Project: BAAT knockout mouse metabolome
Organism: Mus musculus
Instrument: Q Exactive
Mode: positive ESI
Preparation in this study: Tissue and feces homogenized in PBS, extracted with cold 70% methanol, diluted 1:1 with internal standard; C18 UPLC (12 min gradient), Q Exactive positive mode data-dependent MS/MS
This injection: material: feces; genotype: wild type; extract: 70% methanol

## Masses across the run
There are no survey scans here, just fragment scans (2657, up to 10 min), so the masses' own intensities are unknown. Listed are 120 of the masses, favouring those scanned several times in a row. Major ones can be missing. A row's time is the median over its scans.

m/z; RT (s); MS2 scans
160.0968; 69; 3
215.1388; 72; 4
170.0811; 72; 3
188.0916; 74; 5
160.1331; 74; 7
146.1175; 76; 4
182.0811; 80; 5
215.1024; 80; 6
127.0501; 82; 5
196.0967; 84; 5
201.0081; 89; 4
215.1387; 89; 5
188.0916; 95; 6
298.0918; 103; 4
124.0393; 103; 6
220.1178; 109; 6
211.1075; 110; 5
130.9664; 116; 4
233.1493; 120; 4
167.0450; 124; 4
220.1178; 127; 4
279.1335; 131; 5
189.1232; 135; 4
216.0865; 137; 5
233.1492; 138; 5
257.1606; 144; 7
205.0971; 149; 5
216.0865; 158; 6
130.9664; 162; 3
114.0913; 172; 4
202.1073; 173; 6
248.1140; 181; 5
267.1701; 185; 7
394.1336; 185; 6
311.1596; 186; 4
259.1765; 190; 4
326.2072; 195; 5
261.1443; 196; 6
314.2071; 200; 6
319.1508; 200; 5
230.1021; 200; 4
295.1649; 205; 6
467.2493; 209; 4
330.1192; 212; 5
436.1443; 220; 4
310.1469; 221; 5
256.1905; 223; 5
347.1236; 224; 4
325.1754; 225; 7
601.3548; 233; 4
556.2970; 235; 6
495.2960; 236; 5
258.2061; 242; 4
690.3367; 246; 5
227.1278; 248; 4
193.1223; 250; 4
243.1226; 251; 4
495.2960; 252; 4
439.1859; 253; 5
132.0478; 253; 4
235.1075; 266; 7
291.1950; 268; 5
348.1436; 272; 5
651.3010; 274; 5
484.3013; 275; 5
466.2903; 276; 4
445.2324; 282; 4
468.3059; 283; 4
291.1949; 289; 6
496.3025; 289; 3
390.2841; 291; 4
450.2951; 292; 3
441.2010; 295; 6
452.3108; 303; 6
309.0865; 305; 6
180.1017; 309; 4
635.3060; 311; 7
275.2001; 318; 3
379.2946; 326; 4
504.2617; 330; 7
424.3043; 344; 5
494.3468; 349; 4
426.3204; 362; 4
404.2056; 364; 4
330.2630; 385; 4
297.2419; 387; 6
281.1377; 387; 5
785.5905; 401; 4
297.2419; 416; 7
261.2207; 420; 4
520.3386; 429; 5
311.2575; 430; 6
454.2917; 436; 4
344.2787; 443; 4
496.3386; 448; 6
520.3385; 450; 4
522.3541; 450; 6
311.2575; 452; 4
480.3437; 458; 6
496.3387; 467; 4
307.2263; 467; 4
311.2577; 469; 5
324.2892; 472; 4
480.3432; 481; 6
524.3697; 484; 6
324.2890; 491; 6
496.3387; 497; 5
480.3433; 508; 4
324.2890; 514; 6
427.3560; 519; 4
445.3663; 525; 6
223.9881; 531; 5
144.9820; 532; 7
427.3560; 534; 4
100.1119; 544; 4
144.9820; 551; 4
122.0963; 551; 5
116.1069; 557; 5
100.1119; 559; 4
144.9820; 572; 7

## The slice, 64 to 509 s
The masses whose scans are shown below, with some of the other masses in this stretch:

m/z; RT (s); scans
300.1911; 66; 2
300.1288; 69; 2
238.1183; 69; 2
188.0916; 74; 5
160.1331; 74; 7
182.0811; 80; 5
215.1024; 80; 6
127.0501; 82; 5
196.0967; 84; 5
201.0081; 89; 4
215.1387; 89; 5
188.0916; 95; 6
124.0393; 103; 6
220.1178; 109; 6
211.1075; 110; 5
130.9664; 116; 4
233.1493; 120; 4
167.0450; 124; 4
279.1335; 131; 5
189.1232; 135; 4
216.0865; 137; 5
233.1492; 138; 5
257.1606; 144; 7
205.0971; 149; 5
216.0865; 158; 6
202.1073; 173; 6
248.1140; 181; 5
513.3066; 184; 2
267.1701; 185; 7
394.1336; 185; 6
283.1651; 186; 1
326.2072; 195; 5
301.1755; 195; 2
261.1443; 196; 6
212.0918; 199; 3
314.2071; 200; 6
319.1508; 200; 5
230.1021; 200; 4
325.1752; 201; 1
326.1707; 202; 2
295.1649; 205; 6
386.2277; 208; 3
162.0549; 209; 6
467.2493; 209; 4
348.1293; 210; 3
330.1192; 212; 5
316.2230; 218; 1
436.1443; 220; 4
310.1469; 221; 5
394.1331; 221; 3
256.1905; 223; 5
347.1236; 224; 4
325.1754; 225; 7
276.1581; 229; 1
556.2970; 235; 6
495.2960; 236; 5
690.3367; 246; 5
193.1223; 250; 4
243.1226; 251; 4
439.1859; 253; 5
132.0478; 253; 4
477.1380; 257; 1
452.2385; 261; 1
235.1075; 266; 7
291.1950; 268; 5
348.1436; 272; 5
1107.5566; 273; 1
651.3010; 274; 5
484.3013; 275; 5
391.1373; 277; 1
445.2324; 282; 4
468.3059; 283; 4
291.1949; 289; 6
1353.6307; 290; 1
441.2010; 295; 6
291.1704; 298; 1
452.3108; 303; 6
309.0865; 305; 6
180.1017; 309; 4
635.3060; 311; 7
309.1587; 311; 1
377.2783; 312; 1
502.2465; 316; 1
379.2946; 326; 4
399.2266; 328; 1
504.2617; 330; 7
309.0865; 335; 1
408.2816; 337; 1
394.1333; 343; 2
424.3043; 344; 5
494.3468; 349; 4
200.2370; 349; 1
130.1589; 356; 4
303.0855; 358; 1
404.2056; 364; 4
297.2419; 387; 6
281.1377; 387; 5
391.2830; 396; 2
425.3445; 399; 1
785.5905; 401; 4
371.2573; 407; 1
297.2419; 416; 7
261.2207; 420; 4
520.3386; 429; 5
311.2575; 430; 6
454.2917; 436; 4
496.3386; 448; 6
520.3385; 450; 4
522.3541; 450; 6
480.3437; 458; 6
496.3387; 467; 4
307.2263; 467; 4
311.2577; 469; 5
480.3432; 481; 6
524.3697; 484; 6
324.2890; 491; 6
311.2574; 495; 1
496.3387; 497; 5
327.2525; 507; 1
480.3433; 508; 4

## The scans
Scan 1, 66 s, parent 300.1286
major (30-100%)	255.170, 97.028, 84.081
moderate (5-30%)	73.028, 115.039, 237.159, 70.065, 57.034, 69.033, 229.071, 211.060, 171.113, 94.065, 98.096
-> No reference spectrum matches. Formula: undetermined. Small ions: 171.113 C8H15N2O2+, 98.096 C6H12N+, 97.028 C5H5O2+, 94.065 C6H8N+, 84.081 C5H10N+, 73.028 C3H5O2+, 70.065 C4H8N+, 69.033 C4H5O+, 57.034 C3H5O+.

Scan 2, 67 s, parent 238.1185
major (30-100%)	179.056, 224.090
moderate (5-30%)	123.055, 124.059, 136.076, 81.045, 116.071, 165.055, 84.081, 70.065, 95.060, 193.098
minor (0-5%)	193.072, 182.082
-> Composition C11H16N3O3+; not identified further. This scan alone may not settle the call.

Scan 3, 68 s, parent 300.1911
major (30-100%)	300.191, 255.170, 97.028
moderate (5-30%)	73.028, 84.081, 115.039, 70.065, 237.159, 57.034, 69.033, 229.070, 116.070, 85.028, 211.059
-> Best ion formula, uncertain: C14H26N3O4+. Confidence 0.65.
Assigned peaks:
  300.191 C14H26N3O4+ precursor
  255.170 C13H23N2O3+ (CH3NO lost)
  237.159 C13H21N2O2+ (CH5NO2 lost)
  116.070 C5H10NO2+
  115.039 C5H7O3+
  97.028 C5H5O2+
  85.028 C4H5O2+
  84.081 C5H10N+
  73.028 C3H5O2+
  70.065 C4H8N+
  69.033 C4H5O+
  57.034 C3H5O+

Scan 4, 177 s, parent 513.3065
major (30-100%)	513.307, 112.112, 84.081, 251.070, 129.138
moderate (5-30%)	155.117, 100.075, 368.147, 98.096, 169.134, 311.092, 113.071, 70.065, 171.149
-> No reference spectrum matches. Ranked ion formulas (unconfirmed): C28H41N4O5+ 0.19. Small ions: 171.149 C9H19N2O+, 169.134 C9H17N2O+, 155.117 C8H15N2O+, 129.138 C7H17N2+, 113.071 C5H9N2O+, 112.112 C7H14N+, 100.075 C5H10NO+, 98.096 C6H12N+, 84.081 C5H10N+, 70.065 C4H8N+.

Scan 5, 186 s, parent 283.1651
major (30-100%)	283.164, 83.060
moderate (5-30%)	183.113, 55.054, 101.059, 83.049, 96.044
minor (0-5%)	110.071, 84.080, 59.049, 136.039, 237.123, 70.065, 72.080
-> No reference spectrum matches. Ranked ion formulas (unconfirmed): C14H23N2O4+ 0.70. If right, neutral C14H22N2O4, [M+H]+. If C14H23N2O4+: assigned ions: 237.123 C12H17N2O3+, 183.113 C9H15N2O2+, 136.039 C7H6NO2+, 101.059 C5H9O2+, 96.044 C5H6NO+, 84.080 C5H10N+, 83.060 C4H7N2+, 83.049 C5H7O+, 72.080 C4H10N+, 70.065 C4H8N+, 59.049 C3H7O+, 55.054 C4H7+. Precursor loses C2H6O to 237.123.

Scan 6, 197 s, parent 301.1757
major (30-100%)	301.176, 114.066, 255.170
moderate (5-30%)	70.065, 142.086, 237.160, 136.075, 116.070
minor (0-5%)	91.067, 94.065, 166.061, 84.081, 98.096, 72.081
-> Best ion formula, uncertain: C14H25N2O5+. Another ion of the same compound would help confirm this.

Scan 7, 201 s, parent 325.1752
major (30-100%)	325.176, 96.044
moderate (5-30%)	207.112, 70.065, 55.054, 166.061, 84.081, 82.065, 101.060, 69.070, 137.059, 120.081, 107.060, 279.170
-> Best ion formula, uncertain: C16H25N2O5+. Another ion of the same compound would help confirm this. Confidence 0.82.
Assigned peaks:
  325.176 C16H25N2O5+ precursor
  279.170 C15H23N2O3+ (CH2O2 lost)
  207.112 C11H15N2O2+
  137.059 C8H9O2+
  120.081 C8H10N+
  107.060 C6H7N2+
  101.060 C5H9O2+
  96.044 C5H6NO+
  84.081 C5H10N+
  82.065 C5H8N+
  70.065 C4H8N+
  69.070 C5H9+
  55.054 C4H7+

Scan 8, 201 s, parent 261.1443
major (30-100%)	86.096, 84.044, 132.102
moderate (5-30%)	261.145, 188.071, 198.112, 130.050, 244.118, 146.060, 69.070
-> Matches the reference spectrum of gamma-Glutamylleucine. Formula C11H20N2O5, ion [M+H]+, structure CC(C)CC(NC(=O)CCC(N)C(=O)O)C(=O)O. Isomers are not excluded.
Assigned peaks:
  261.145 C11H21N2O5+ precursor
  244.118 C11H18NO5+ (NH3 lost)
  198.112 C10H16NO3+ (CH5NO2 lost)
  132.102 C6H14NO2+
  130.050 C5H8NO3+
  86.096 C5H12N+
  84.044 C4H6NO+

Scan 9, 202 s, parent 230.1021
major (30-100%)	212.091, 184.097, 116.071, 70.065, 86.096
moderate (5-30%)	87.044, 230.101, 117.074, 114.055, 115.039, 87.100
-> Likely formula C10H15NO5 ([M+H]+, ion C10H16NO5+). Confidence 0.98. Likely class: Carboxylic acids and derivatives.
Structure candidates for C10H15NO5 [M+H]+, most likely first:
  1-(4-carboxybutanoyl)pyrrolidine-2-carboxylic acid, O=C(O)CCCC(=O)N1CCCC1C(=O)O: 0.16
  CC(CC(=O)O)C(=O)N1CCCC1C(=O)O: 0.16
  1-[(3R)-3-carboxybutanoyl]pyrrolidine-2-carboxylic acid, CC(CC(=O)N1CCCC1C(=O)O)C(=O)O: 0.16
  none of these: 0.52
Assigned peaks:
  230.101 C10H16NO5+ precursor
  212.091 C10H14NO4+ (H2O lost)
  184.097 C9H14NO3+ (CH2O2 lost)
  116.071 C5H10NO2+
  115.039 C5H7O3+
  114.055 C5H8NO2+
  87.044 C4H7O2+
  86.096 C5H12N+
  70.065 C4H8N+

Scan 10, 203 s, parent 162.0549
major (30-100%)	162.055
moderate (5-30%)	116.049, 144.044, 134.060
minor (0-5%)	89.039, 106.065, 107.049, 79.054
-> Composition C9H8NO2+; not identified further. Confidence 1.00. Likely class: Quinolines and derivatives.
Assigned peaks:
  162.055 C9H8NO2+ precursor
  144.044 C9H6NO+ (H2O lost)
  134.060 C8H8NO+ (CO lost)
  116.049 C8H6N+ (CH2O2 lost)
  107.049 C7H7O+ (C2HNO lost)
  106.065 C7H8N+ (C2O2 lost)
  89.039 C7H5+ (C2H3NO2 lost)
  79.054 C6H7+ (C3HNO2 lost)

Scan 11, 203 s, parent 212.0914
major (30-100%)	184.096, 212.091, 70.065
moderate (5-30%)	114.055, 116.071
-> Composition C10H14NO4+; not identified further. Confidence 0.99. Likely class: Carboxylic acids and derivatives.
Assigned peaks:
  212.091 C10H14NO4+ precursor
  184.096 C9H14NO3+ (CO lost)
  116.071 C5H10NO2+ (C5H4O2 lost)
  114.055 C5H8NO2+ (C5H6O2 lost)
  70.065 C4H8N+

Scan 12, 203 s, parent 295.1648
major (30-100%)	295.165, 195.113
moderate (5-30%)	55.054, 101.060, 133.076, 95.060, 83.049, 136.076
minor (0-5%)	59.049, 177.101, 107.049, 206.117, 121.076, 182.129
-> Composition C15H23N2O4+; not identified further. Confidence 1.00.
Assigned peaks:
  295.165 C15H23N2O4+ precursor
  206.117 C12H16NO2+ (C3H7NO2 lost)
  195.113 C10H15N2O2+
  177.101 C10H13N2O+
  136.076 C8H10NO+
  133.076 C8H9N2+
  121.076 C7H9N2+
  107.049 C7H7O+
  101.060 C5H9O2+
  95.060 C5H7N2+
  83.049 C5H7O+
  59.049 C3H7O+
  55.054 C4H7+

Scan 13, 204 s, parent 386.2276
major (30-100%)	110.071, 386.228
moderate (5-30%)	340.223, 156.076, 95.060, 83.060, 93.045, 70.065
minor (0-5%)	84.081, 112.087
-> Best ion formula, uncertain: C18H32N3O6+. Confidence 0.89.
Assigned peaks:
  386.228 C18H32N3O6+ precursor
  340.223 C17H30N3O4+ (CH2O2 lost)
  156.076 C6H10N3O2+
  112.087 C5H10N3+
  110.071 C5H8N3+
  95.060 C5H7N2+
  93.045 C5H5N2+
  84.081 C5H10N+
  83.060 C4H7N2+
  70.065 C4H8N+

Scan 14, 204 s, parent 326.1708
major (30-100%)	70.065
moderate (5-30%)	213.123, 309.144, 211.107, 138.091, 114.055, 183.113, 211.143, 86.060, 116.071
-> Likely formula C15H23N3O5 ([M+H]+, ion C15H24N3O5+). Confidence 0.99.
Assigned peaks:
  309.144 C15H21N2O5+ (NH3 lost)
  213.123 C10H17N2O3+
  211.143 C11H19N2O2+
  211.107 C10H15N2O3+
  183.113 C9H15N2O2+
  138.091 C8H12NO+
  116.071 C5H10NO2+
  114.055 C5H8NO2+
  86.060 C4H8NO+
  70.065 C4H8N+

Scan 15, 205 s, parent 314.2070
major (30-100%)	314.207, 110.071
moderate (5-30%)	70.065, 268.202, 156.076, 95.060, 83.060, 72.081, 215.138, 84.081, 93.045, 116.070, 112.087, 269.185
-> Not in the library, but it fragments like a known compound (CCCCCCCCC(=O)NC(Cc1c[nH]cn1)C(=O)O) offset by +18.0106 = +H2O. That gives C15H28N3O4+. The link is tentative.
Assigned peaks:
  314.207 C15H28N3O4+ precursor
  269.185 C14H25N2O3+ (CH3NO lost)
  268.202 C14H26N3O2+ (CH2O2 lost)
  156.076 C6H10N3O2+
  116.070 C5H10NO2+
  112.087 C5H10N3+
  110.071 C5H8N3+
  95.060 C5H7N2+
  93.045 C5H5N2+
  84.081 C5H10N+
  83.060 C4H7N2+
  72.081 C4H10N+
  70.065 C4H8N+

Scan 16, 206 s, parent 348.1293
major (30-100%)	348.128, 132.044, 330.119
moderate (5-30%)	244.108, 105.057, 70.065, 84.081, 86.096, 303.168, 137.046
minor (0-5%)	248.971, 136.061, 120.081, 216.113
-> Composition C15H18N5O5+; not identified further. Another ion of the same compound would help confirm this. Confidence 0.91.
Assigned peaks:
  348.128 C15H18N5O5+ precursor
  330.119 C15H16N5O4+ (H2O lost)
  244.108 C13H14N3O2+
  216.113 C12H14N3O+
  137.046 C5H5N4O+
  136.061 C5H6N5+
  132.044 C8H6NO+
  120.081 C8H10N+
  105.057 C7H7N+•
  86.096 C5H12N+
  84.081 C5H10N+
  70.065 C4H8N+

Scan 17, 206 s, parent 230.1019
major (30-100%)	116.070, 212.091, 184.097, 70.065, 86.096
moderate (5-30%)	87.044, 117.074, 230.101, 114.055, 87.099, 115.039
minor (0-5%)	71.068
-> Likely formula C10H15NO5 ([M+H]+, ion C10H16NO5+). Confidence 0.99.
Structure candidates for C10H15NO5 [M+H]+, most likely first:
  1-(4-carboxybutanoyl)pyrrolidine-2-carboxylic acid, O=C(O)CCCC(=O)N1CCCC1C(=O)O: 0.16
  CC(CC(=O)O)C(=O)N1CCCC1C(=O)O: 0.16
  1-[(3R)-3-carboxybutanoyl]pyrrolidine-2-carboxylic acid, CC(CC(=O)N1CCCC1C(=O)O)C(=O)O: 0.16
  none of these: 0.52
Assigned peaks:
  230.101 C10H16NO5+ precursor
  212.091 C10H14NO4+ (H2O lost)
  184.097 C9H14NO3+ (CH2O2 lost)
  116.070 C5H10NO2+
  115.039 C5H7O3+
  114.055 C5H8NO2+
  87.044 C4H7O2+
  86.096 C5H12N+
  70.065 C4H8N+

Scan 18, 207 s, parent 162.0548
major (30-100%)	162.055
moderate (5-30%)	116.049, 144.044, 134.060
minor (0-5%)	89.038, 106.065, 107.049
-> Composition C9H8NO2+; not identified further. Confidence 1.00. Likely class: Quinolines and derivatives.
Assigned peaks:
  162.055 C9H8NO2+ precursor
  144.044 C9H6NO+ (H2O lost)
  134.060 C8H8NO+ (CO lost)
  116.049 C8H6N+ (CH2O2 lost)
  107.049 C7H7O+ (C2HNO lost)
  106.065 C7H8N+ (C2O2 lost)
  89.038 C7H5+ (C2H3NO2 lost)

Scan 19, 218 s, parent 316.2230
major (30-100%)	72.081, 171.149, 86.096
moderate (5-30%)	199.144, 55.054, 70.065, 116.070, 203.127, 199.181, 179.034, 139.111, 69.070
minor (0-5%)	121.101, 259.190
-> Tentatively CC(C)C(N)C(=O)NC(C(=O)NC(C(=O)O)C(C)C)C(C)C or a related isomer (C15H29N3O4, [M+H]+). Confidence 0.68. Likely class: Polypeptides.
Assigned peaks:
  259.190 C14H27O4+ (CH3N3 lost)
  203.127 C10H19O4+
  199.181 C11H23N2O+
  199.144 C10H19N2O2+
  171.149 C9H19N2O+
  139.111 C9H15O+
  121.101 C9H13+
  116.070 C5H10NO2+
  86.096 C5H12N+
  72.081 C4H10N+
  70.065 C4H8N+
  69.070 C5H9+
  55.054 C4H7+

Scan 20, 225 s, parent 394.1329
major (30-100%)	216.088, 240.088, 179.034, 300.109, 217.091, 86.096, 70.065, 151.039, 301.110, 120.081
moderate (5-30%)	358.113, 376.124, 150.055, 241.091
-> Likely formula C15H23NO11 ([M+H]+, ion C15H24NO11+). This scan alone may not settle the call. Confidence 0.89.
Structure candidates for C15H23NO11 [M+H]+, most likely first:
  CC(=O)NC1C(O)CC(O)(C(=O)O)OC1C(OC(C)=O)C(O)COC(C)=O: 0.41
  CC(=O)NC(C(O)CC(=O)C(=O)O)C(O)C(OC(C)=O)C(O)COC(C)=O: 0.11
  CC(=O)NC1C(O)CC(O)(C(=O)O)OC1C(O)C(COC(C)=O)OC(C)=O: 0.08
  none of these: 0.40
Assigned peaks:
  376.124 C15H22NO10+ (H2O lost)
  358.113 C15H20NO9+ (2 H2O lost)
  179.034 C9H7O4+
  151.039 C8H7O3+
  150.055 C8H8NO2+
  120.081 C8H10N+
  86.096 C5H12N+
  70.065 C4H8N+

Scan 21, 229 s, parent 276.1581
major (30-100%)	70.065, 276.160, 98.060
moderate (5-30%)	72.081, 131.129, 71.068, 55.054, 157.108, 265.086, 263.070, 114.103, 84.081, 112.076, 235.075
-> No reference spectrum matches. Ranked ion formulas (unconfirmed): C16H22NO3+ 0.16. Small ions: 157.108 C6H13N4O+, 131.129 C5H15N4+, 114.103 C5H12N3+, 112.076 C6H10NO+, 98.060 C5H8NO+, 84.081 C5H10N+, 72.081 C4H10N+, 70.065 C4H8N+, 55.054 C4H7+.

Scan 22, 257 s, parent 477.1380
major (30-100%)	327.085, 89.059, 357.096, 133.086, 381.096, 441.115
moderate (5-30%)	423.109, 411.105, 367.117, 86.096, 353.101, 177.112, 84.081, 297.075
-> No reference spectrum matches. Formula: undetermined. Precursor loses C6H12O6 to 297.075. Small ions: 133.086 C6H13O3+, 89.059 C4H9O2+, 86.096 C5H12N+, 84.081 C5H10N+.

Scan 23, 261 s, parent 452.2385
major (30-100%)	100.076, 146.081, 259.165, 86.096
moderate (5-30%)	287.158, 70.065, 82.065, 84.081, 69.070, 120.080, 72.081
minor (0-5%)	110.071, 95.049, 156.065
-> Likely formula C22H33N3O7 ([M+H]+, ion C22H34N3O7+). Confidence 0.87. Likely class: Carboxylic acids and derivatives.
Assigned peaks:
  259.165 C12H23N2O4+
  156.065 C7H10NO3+
  146.081 C6H12NO3+
  120.080 C8H10N+
  110.071 C5H8N3+
  100.076 C5H10NO+
  95.049 C6H7O+
  86.096 C5H12N+
  84.081 C5H10N+
  82.065 C5H8N+
  72.081 C4H10N+
  70.065 C4H8N+
  69.070 C5H9+

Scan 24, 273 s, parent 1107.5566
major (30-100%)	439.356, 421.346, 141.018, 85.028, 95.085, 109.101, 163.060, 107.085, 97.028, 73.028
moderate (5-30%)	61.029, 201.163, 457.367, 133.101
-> Tentatively CC1(C)CC2C3=CCC4C5(C)CCC(OC6OC(C(=O)O)C(O)C(O)C6OC6OC(CO)C(O)C(O)C6OC6OC(CO)C(O)C(O)C6O)C(C)(CO)C5CCC4(C)C3(C)CCC2(C)C(OC2OCC(O)C(O)C2O)C1O or a related isomer (C53H86O24, [M+H]+). Confidence 0.53.
Assigned peaks:
  457.367 C30H49O3+
  439.356 C30H47O2+
  421.346 C30H45O+
  201.163 C15H21+
  163.060 C6H11O5+
  141.018 C6H5O4+
  133.101 C10H13+
  109.101 C8H13+
  107.085 C8H11+
  97.028 C5H5O2+
  95.085 C7H11+
  85.028 C4H5O2+
  73.028 C3H5O2+
  61.029 C2H5O2+

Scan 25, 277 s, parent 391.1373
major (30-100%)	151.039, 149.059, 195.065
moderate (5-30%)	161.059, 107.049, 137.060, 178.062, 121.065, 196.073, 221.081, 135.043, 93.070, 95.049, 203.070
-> Likely formula C20H22O8 ([M+H]+, ion C20H23O8+). Confidence 0.79.
Assigned peaks:
  221.081 C12H13O4+
  203.070 C12H11O3+
  196.073 C10H12O4+•
  195.065 C10H11O4+
  178.062 C10H10O3+•
  161.059 C10H9O2+
  151.039 C8H7O3+
  149.059 C9H9O2+
  137.060 C8H9O2+
  135.043 C8H7O2+
  121.065 C8H9O+
  107.049 C7H7O+
  95.049 C6H7O+
  93.070 C7H9+

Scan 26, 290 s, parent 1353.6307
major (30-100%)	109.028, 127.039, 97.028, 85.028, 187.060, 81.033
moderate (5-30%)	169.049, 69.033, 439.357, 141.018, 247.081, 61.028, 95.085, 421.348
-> Likely formula C63H100O31 ([M+H]+, ion C63H101O31+). Confidence 0.76.
Assigned peaks:
  439.357 C30H47O2+
  247.081 C10H15O7+
  187.060 C8H11O5+
  169.049 C8H9O4+
  141.018 C6H5O4+
  127.039 C6H7O3+
  109.028 C6H5O2+
  97.028 C5H5O2+
  95.085 C7H11+
  85.028 C4H5O2+
  81.033 C5H5O+
  69.033 C4H5O+
  61.028 C2H5O2+

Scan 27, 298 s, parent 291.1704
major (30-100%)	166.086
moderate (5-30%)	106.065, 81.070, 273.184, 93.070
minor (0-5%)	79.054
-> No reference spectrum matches. Ranked ion formulas (unconfirmed): C16H23N2O3+ 0.32. Small ions: 106.065 C7H8N+, 93.070 C7H9+, 81.070 C6H9+.

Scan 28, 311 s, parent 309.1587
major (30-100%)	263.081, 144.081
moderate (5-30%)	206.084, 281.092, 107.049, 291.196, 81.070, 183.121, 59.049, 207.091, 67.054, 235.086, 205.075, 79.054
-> Likely formula C19H20N2O2 ([M+H]+, ion C19H21N2O2+). Confidence 0.94. Likely class: Indoles and derivatives.
Structure candidates for C19H20N2O2 [M+H]+, most likely first:
  3-(4-hydroxyphenyl)-N-[2-(1H-indol-3-yl)ethyl]propanamide, O=C(CCc1ccc(O)cc1)NCCc1c[nH]c2ccccc12 (in silico): 0.17
  none of these: 0.83
Assigned peaks:
  235.086 C15H11N2O+ (C4H10O lost)
  207.091 C14H11N2+
  206.084 C14H10N2+•
  205.075 C14H9N2+
  144.081 C10H10N+
  107.049 C7H7O+
  81.070 C6H9+
  79.054 C6H7+
  67.054 C5H7+
  59.049 C3H7O+

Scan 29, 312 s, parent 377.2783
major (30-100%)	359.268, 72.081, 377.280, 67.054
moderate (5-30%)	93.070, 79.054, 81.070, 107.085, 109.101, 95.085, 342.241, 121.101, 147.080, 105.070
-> Best ion formula, uncertain: C22H37N2O3+. This scan alone may not settle the call. Confidence 0.80.
Assigned peaks:
  377.280 C22H37N2O3+ precursor
  359.268 C22H35N2O2+ (H2O lost)
  147.080 C10H11O+
  121.101 C9H13+
  109.101 C8H13+
  107.085 C8H11+
  105.070 C8H9+
  95.085 C7H11+
  93.070 C7H9+
  81.070 C6H9+
  79.054 C6H7+
  72.081 C4H10N+
  67.054 C5H7+

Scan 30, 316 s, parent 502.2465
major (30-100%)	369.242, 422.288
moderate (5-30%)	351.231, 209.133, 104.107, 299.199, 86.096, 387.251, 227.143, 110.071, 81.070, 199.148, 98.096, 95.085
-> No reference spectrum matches. Formula: undetermined. Small ions: 110.071 C5H8N3+, 104.107 C5H14NO+, 98.096 C6H12N+, 95.085 C7H11+, 86.096 C5H12N+, 81.070 C6H9+.

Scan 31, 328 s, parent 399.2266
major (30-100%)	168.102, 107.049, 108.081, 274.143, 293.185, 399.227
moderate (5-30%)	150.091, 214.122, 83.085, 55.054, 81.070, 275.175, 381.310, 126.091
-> Likely formula C23H30N2O4 ([M+H]+, ion C23H31N2O4+). Confidence 0.80.
Assigned peaks:
  399.227 C23H31N2O4+ precursor
  293.185 C16H25N2O3+
  275.175 C16H23N2O2+
  274.143 C16H20NO3+
  214.122 C14H16NO+
  168.102 C9H14NO2+
  150.091 C9H12NO+
  126.091 C7H12NO+
  108.081 C7H10N+
  107.049 C7H7O+
  83.085 C6H11+
  81.070 C6H9+
  55.054 C4H7+

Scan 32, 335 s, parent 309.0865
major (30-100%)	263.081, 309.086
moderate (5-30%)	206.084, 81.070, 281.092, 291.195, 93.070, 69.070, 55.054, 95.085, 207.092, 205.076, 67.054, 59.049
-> [M+H]+ of C17H12N2O4, probably Flazin, O=C(O)c1cc2c([nH]c3ccccc32)c(-c2ccc(CO)o2)n1. Confidence 0.71. Likely class: Harmala alkaloids.
Structure candidates for C17H12N2O4 [M+H]+, most likely first:
  Flazin, O=C(O)c1cc2c([nH]c3ccccc32)c(-c2ccc(CO)o2)n1: 0.71
  none of these: 0.29
Assigned peaks:
  309.086 C17H13N2O4+ precursor
  281.092 C16H13N2O3+ (CO lost)
  263.081 C16H11N2O2+ (CH2O2 lost)
  207.092 C14H11N2+
  206.084 C14H10N2+•
  205.076 C14H9N2+
  67.054 C5H7+

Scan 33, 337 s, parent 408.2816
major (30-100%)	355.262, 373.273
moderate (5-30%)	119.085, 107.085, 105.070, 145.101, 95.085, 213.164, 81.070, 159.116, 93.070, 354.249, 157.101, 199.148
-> Composition C24H39O5+; not identified further. What was isolated is the M+1 isotope of that ion.

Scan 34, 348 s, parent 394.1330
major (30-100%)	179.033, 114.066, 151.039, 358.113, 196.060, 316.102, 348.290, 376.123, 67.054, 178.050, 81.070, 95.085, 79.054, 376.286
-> Best ion formula, uncertain: C15H24NO11+. Confidence 0.70.
Structure candidates for C15H23NO11 [M+H]+, most likely first:
  CC(=O)NC1C(O)CC(O)(C(=O)O)OC1C(OC(C)=O)C(O)COC(C)=O: 0.21
  CC(=O)NC(C(O)CC(=O)C(=O)O)C(O)C(OC(C)=O)C(O)COC(C)=O: 0.07
  CC(=O)NC1C(O)CC(O)(C(=O)O)OC1C(O)C(COC(C)=O)OC(C)=O: 0.06
  CC(=O)NC1C(O)CC(OC(C)=O)(C(=O)OC(C)=O)OC1C(O)C(O)CO: 0.03
  none of these: 0.63
Assigned peaks:
  376.123 C15H22NO10+ (H2O lost)
  358.113 C15H20NO9+ (2 H2O lost)
  316.102 C13H18NO8+ (C2H6O3 lost)
  196.060 C9H10NO4+
  179.033 C9H7O4+
  178.050 C9H8NO3+
  151.039 C8H7O3+
  95.085 C7H11+
  81.070 C6H9+
  79.054 C6H7+
  67.054 C5H7+

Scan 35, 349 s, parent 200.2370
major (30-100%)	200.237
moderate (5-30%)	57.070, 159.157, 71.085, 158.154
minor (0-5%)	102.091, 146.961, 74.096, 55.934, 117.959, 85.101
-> Composition C13H30N+; not identified further.

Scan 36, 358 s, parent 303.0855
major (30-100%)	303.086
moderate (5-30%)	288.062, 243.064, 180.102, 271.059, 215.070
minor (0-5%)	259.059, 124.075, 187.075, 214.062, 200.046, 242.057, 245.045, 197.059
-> Tentatively Graphislactone A, COc1cc(O)c2c(=O)oc3c(O)c(OC)cc(C)c3c2c1 or a related isomer (C16H14O6, [M+H]+). Confidence 0.57.
Structure candidates for C16H14O6 [M+H]+, most likely first:
  Graphislactone A, COc1cc(O)c2c(=O)oc3c(O)c(OC)cc(C)c3c2c1: 0.21
  none of these: 0.79
Assigned peaks:
  303.086 C16H15O6+ precursor
  288.062 C15H12O6+•
  271.059 C15H11O5+ (CH4O lost)
  259.059 C14H11O5+ (C2H4O lost)
  245.045 C13H9O5+ (C3H6O lost)
  243.064 C14H11O4+ (C2H4O2 lost)
  242.057 C14H10O4+•
  215.070 C13H11O3+ (C3H4O3 lost)
  214.062 C13H10O3+•
  200.046 C12H8O3+•
  197.059 C13H9O2+
  187.075 C12H11O2+

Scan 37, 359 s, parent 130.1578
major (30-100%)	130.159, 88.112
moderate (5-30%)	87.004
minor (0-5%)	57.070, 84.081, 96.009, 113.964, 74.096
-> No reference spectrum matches. Formula: undetermined. Precursor loses C3H6 to 88.112. Small ions: 88.112 C5H14N+, 74.096 C4H12N+, 57.070 C4H9+.

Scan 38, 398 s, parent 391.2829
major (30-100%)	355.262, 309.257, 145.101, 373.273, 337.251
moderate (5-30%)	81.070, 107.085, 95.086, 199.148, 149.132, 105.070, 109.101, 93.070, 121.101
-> Likely formula C24H38O4 ([M+H]+, ion C24H39O4+). Confidence 0.93. Likely class: Steroids and steroid derivatives.
Assigned peaks:
  373.273 C24H37O3+ (H2O lost)
  355.262 C24H35O2+ (2 H2O lost)
  337.251 C24H33O+ (3 H2O lost)
  309.257 C23H33+
  199.148 C15H19+
  149.132 C11H17+
  145.101 C11H13+
  121.101 C9H13+
  109.101 C8H13+
  107.085 C8H11+
  105.070 C8H9+
  95.086 C7H11+
  93.070 C7H9+
  81.070 C6H9+

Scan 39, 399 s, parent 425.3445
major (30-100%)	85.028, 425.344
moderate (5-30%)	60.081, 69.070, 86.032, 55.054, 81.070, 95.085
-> Likely formula C25H42O4 ([M+NH4]+, ion C25H46NO4+). What was isolated is the M+1 isotope of that ion. Confidence 0.71.

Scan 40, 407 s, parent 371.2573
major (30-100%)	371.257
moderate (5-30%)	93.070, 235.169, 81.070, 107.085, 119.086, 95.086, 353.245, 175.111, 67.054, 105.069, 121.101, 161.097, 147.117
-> Tentatively 3-oxochola-4,6-dien-24-oate, CC(CCC(=O)O)C1CCC2C3C=CC4=CC(=O)CCC4(C)C3CCC12C (C24H34O3, [M+H]+). Confidence 0.52. Likely class: Steroids and steroid derivatives.
Structure candidates for C24H34O3 [M+H]+, most likely first:
  3-oxochola-4,6-dien-24-oate, CC(CCC(=O)O)C1CCC2C3C=CC4=CC(=O)CCC4(C)C3CCC12C: 0.52
  CC(CC(=O)O)C1CCC2C3C=CC4=CC(=O)CC(C)C4(C)C3CCC12C: 0.10
  CC1CC2C3CCC4=CC(=O)CCC4(C)C3=CCC2(C)C1C(=O)CCCO: 0.08
  C=CCC1CC2=CC(=O)CCC2(C)C2CCC3(C)C(CC(=O)O)CCC3C12: 0.06
  none of these: 0.24
Assigned peaks:
  371.257 C24H35O3+ precursor
  235.169 C15H23O2+
  175.111 C12H15O+
  161.097 C11H13O+
  147.117 C11H15+
  121.101 C9H13+
  119.086 C9H11+
  107.085 C8H11+
  105.069 C8H9+
  95.086 C7H11+
  93.070 C7H9+
  81.070 C6H9+
  67.054 C5H7+

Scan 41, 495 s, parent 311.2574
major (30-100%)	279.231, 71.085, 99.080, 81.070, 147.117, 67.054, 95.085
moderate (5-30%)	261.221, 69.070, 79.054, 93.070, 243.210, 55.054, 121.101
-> Tentatively the lipid FA 18:2;O methyl ester (C19H34O3, [M+H]+). Confidence 0.66.
Assigned peaks:
  279.231 C18H31O2+ (CH4O lost)
  261.221 C18H29O+
  243.210 C18H27+
  147.117 C11H15+
  121.101 C9H13+
  99.080 C6H11O+
  95.085 C7H11+
  93.070 C7H9+
  81.070 C6H9+
  79.054 C6H7+
  71.085 C5H11+
  69.070 C5H9+
  67.054 C5H7+
  55.054 C4H7+

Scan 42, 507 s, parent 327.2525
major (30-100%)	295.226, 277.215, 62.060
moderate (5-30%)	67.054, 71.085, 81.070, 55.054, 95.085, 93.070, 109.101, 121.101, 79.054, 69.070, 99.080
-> Likely formula C19H34O4 ([M+H]+, ion C19H35O4+). Confidence 0.83.
Assigned peaks:
  295.226 C18H31O3+ (CH4O lost)
  277.215 C18H29O2+
  121.101 C9H13+
  109.101 C8H13+
  99.080 C6H11O+
  95.085 C7H11+
  93.070 C7H9+
  81.070 C6H9+
  79.054 C6H7+
  71.085 C5H11+
  69.070 C5H9+
  67.054 C5H7+
  55.054 C4H7+

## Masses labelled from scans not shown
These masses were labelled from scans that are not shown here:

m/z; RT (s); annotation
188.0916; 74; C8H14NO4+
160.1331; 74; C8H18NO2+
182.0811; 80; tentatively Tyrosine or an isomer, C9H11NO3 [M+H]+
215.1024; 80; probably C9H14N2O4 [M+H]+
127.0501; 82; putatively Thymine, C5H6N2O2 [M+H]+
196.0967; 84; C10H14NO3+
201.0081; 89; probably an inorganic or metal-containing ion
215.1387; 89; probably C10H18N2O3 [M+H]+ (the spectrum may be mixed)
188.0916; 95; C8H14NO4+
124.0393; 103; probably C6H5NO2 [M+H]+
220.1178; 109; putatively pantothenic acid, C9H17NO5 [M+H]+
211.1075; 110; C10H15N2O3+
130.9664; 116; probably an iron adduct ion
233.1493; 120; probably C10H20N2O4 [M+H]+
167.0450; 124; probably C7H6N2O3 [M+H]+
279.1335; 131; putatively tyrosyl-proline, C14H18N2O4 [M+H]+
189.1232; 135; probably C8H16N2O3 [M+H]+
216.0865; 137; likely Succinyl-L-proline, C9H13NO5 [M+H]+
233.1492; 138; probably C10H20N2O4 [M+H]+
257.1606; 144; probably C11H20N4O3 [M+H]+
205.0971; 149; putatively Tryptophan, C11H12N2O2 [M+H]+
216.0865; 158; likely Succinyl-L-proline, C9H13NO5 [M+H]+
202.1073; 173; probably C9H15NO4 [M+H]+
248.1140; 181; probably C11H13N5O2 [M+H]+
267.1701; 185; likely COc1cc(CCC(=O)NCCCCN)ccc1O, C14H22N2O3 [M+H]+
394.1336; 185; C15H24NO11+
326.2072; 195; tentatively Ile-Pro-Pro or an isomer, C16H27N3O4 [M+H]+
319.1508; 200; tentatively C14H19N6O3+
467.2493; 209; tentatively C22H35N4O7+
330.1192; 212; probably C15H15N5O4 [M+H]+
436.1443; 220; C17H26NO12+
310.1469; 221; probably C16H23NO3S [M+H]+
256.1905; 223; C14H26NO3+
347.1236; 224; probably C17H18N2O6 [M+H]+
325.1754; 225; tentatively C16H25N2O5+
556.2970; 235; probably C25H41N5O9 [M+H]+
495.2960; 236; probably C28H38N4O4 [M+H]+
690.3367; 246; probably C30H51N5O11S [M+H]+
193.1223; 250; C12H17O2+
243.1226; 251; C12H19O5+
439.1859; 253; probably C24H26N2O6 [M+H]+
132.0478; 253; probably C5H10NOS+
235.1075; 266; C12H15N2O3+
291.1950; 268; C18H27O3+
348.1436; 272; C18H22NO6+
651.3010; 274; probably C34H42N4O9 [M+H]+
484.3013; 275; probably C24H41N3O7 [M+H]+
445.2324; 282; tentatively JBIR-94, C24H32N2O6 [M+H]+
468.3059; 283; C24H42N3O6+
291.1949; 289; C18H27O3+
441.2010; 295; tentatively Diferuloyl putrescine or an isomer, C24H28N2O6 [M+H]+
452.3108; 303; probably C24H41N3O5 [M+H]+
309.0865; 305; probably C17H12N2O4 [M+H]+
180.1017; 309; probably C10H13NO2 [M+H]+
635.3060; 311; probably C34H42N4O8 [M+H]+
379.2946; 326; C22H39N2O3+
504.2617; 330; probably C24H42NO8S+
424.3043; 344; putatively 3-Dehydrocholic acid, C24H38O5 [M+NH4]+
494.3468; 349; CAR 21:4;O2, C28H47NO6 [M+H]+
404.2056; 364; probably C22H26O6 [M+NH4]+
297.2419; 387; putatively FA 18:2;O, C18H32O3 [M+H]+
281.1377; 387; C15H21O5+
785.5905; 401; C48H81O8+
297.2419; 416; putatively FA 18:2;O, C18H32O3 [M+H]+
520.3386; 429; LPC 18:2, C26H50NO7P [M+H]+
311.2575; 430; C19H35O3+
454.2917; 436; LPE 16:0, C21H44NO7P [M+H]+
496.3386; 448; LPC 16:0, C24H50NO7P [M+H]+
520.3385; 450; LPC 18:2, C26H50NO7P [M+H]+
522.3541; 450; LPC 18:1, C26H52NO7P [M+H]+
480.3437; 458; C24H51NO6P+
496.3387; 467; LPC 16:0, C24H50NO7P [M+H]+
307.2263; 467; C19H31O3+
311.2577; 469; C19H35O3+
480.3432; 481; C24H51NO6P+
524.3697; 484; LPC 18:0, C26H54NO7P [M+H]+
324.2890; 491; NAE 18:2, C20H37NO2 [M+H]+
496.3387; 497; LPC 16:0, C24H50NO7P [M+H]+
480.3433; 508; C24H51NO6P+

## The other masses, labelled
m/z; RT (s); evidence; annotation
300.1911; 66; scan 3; tentatively C14H26N3O4+
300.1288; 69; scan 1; unknown
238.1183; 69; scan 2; probably C11H16N3O3+
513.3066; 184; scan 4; unknown
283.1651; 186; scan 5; unknown
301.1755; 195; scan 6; tentatively C14H25N2O5+
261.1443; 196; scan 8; putatively gamma-Glutamylleucine or an isomer, C11H20N2O5 [M+H]+
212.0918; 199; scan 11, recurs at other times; C10H14NO4+ (perhaps background, or a peak's tail)
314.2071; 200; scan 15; C15H28N3O4+
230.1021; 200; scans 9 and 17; probably C10H15NO5 [M+H]+
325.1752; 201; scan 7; tentatively C16H25N2O5+
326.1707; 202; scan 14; probably C15H23N3O5 [M+H]+
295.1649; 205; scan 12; C15H23N2O4+
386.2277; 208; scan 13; tentatively C18H32N3O6+
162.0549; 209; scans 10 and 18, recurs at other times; C9H8NO2+ (perhaps background, or a peak's tail)
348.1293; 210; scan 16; probably C15H18N5O5+
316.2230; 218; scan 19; tentatively CC(C)C(N)C(=O)NC(C(=O)NC(C(=O)O)C(C)C)C(C)C or an isomer, C15H29N3O4 [M+H]+
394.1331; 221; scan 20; probably C15H23NO11 [M+H]+
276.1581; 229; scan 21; unknown
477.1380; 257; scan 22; unknown
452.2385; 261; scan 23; probably C22H33N3O7 [M+H]+
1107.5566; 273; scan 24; tentatively CC1(C)CC2C3=CCC4C5(C)CCC(OC6OC(C(=O)O)C(O)C(O)C6OC6OC(CO)C(O)C(O)C6OC6OC(CO)C(O)C(O)C6O)C(C)(CO)C5CCC4(C)C3(C)CCC2(C)C(OC2OCC(O)C(O)C2O)C1O or an isomer, C53H86O24 [M+H]+
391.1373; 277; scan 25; probably C20H22O8 [M+H]+
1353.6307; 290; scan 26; probably C63H100O31 [M+H]+
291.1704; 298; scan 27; unknown
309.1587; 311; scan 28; probably C19H20N2O2 [M+H]+
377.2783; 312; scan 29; tentatively C22H37N2O3+
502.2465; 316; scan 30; unknown
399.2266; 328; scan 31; probably C23H30N2O4 [M+H]+
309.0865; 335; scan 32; likely Flazin, C17H12N2O4 [M+H]+
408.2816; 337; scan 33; perhaps an isotope peak of C24H39O5+
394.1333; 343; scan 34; tentatively C15H24NO11+
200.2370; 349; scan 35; probably C13H30N+
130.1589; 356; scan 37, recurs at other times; unknown (perhaps background, or a peak's tail)
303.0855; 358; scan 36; tentatively Graphislactone A or an isomer, C16H14O6 [M+H]+
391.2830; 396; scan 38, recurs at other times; probably C24H38O4 [M+H]+ (perhaps background, or a peak's tail)
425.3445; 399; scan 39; perhaps an isotope peak of C25H46NO4+
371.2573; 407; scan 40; tentatively 3-oxochola-4,6-dien-24-oate, C24H34O3 [M+H]+
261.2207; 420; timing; probably [M+H-2H2O]+ of the molecule that gives 297.2419 (putatively FA 18:2;O)
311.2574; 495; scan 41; tentatively FA 18:2;O methyl ester, C19H34O3 [M+H]+
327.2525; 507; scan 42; probably C19H34O4 [M+H]+

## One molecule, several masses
- At 416 s, 2 masses probably come from one molecule, putatively FA 18:2;O (C18H32O3): 297.2419 [M+H]+ and 261.2207 [M+H-2H2O]+.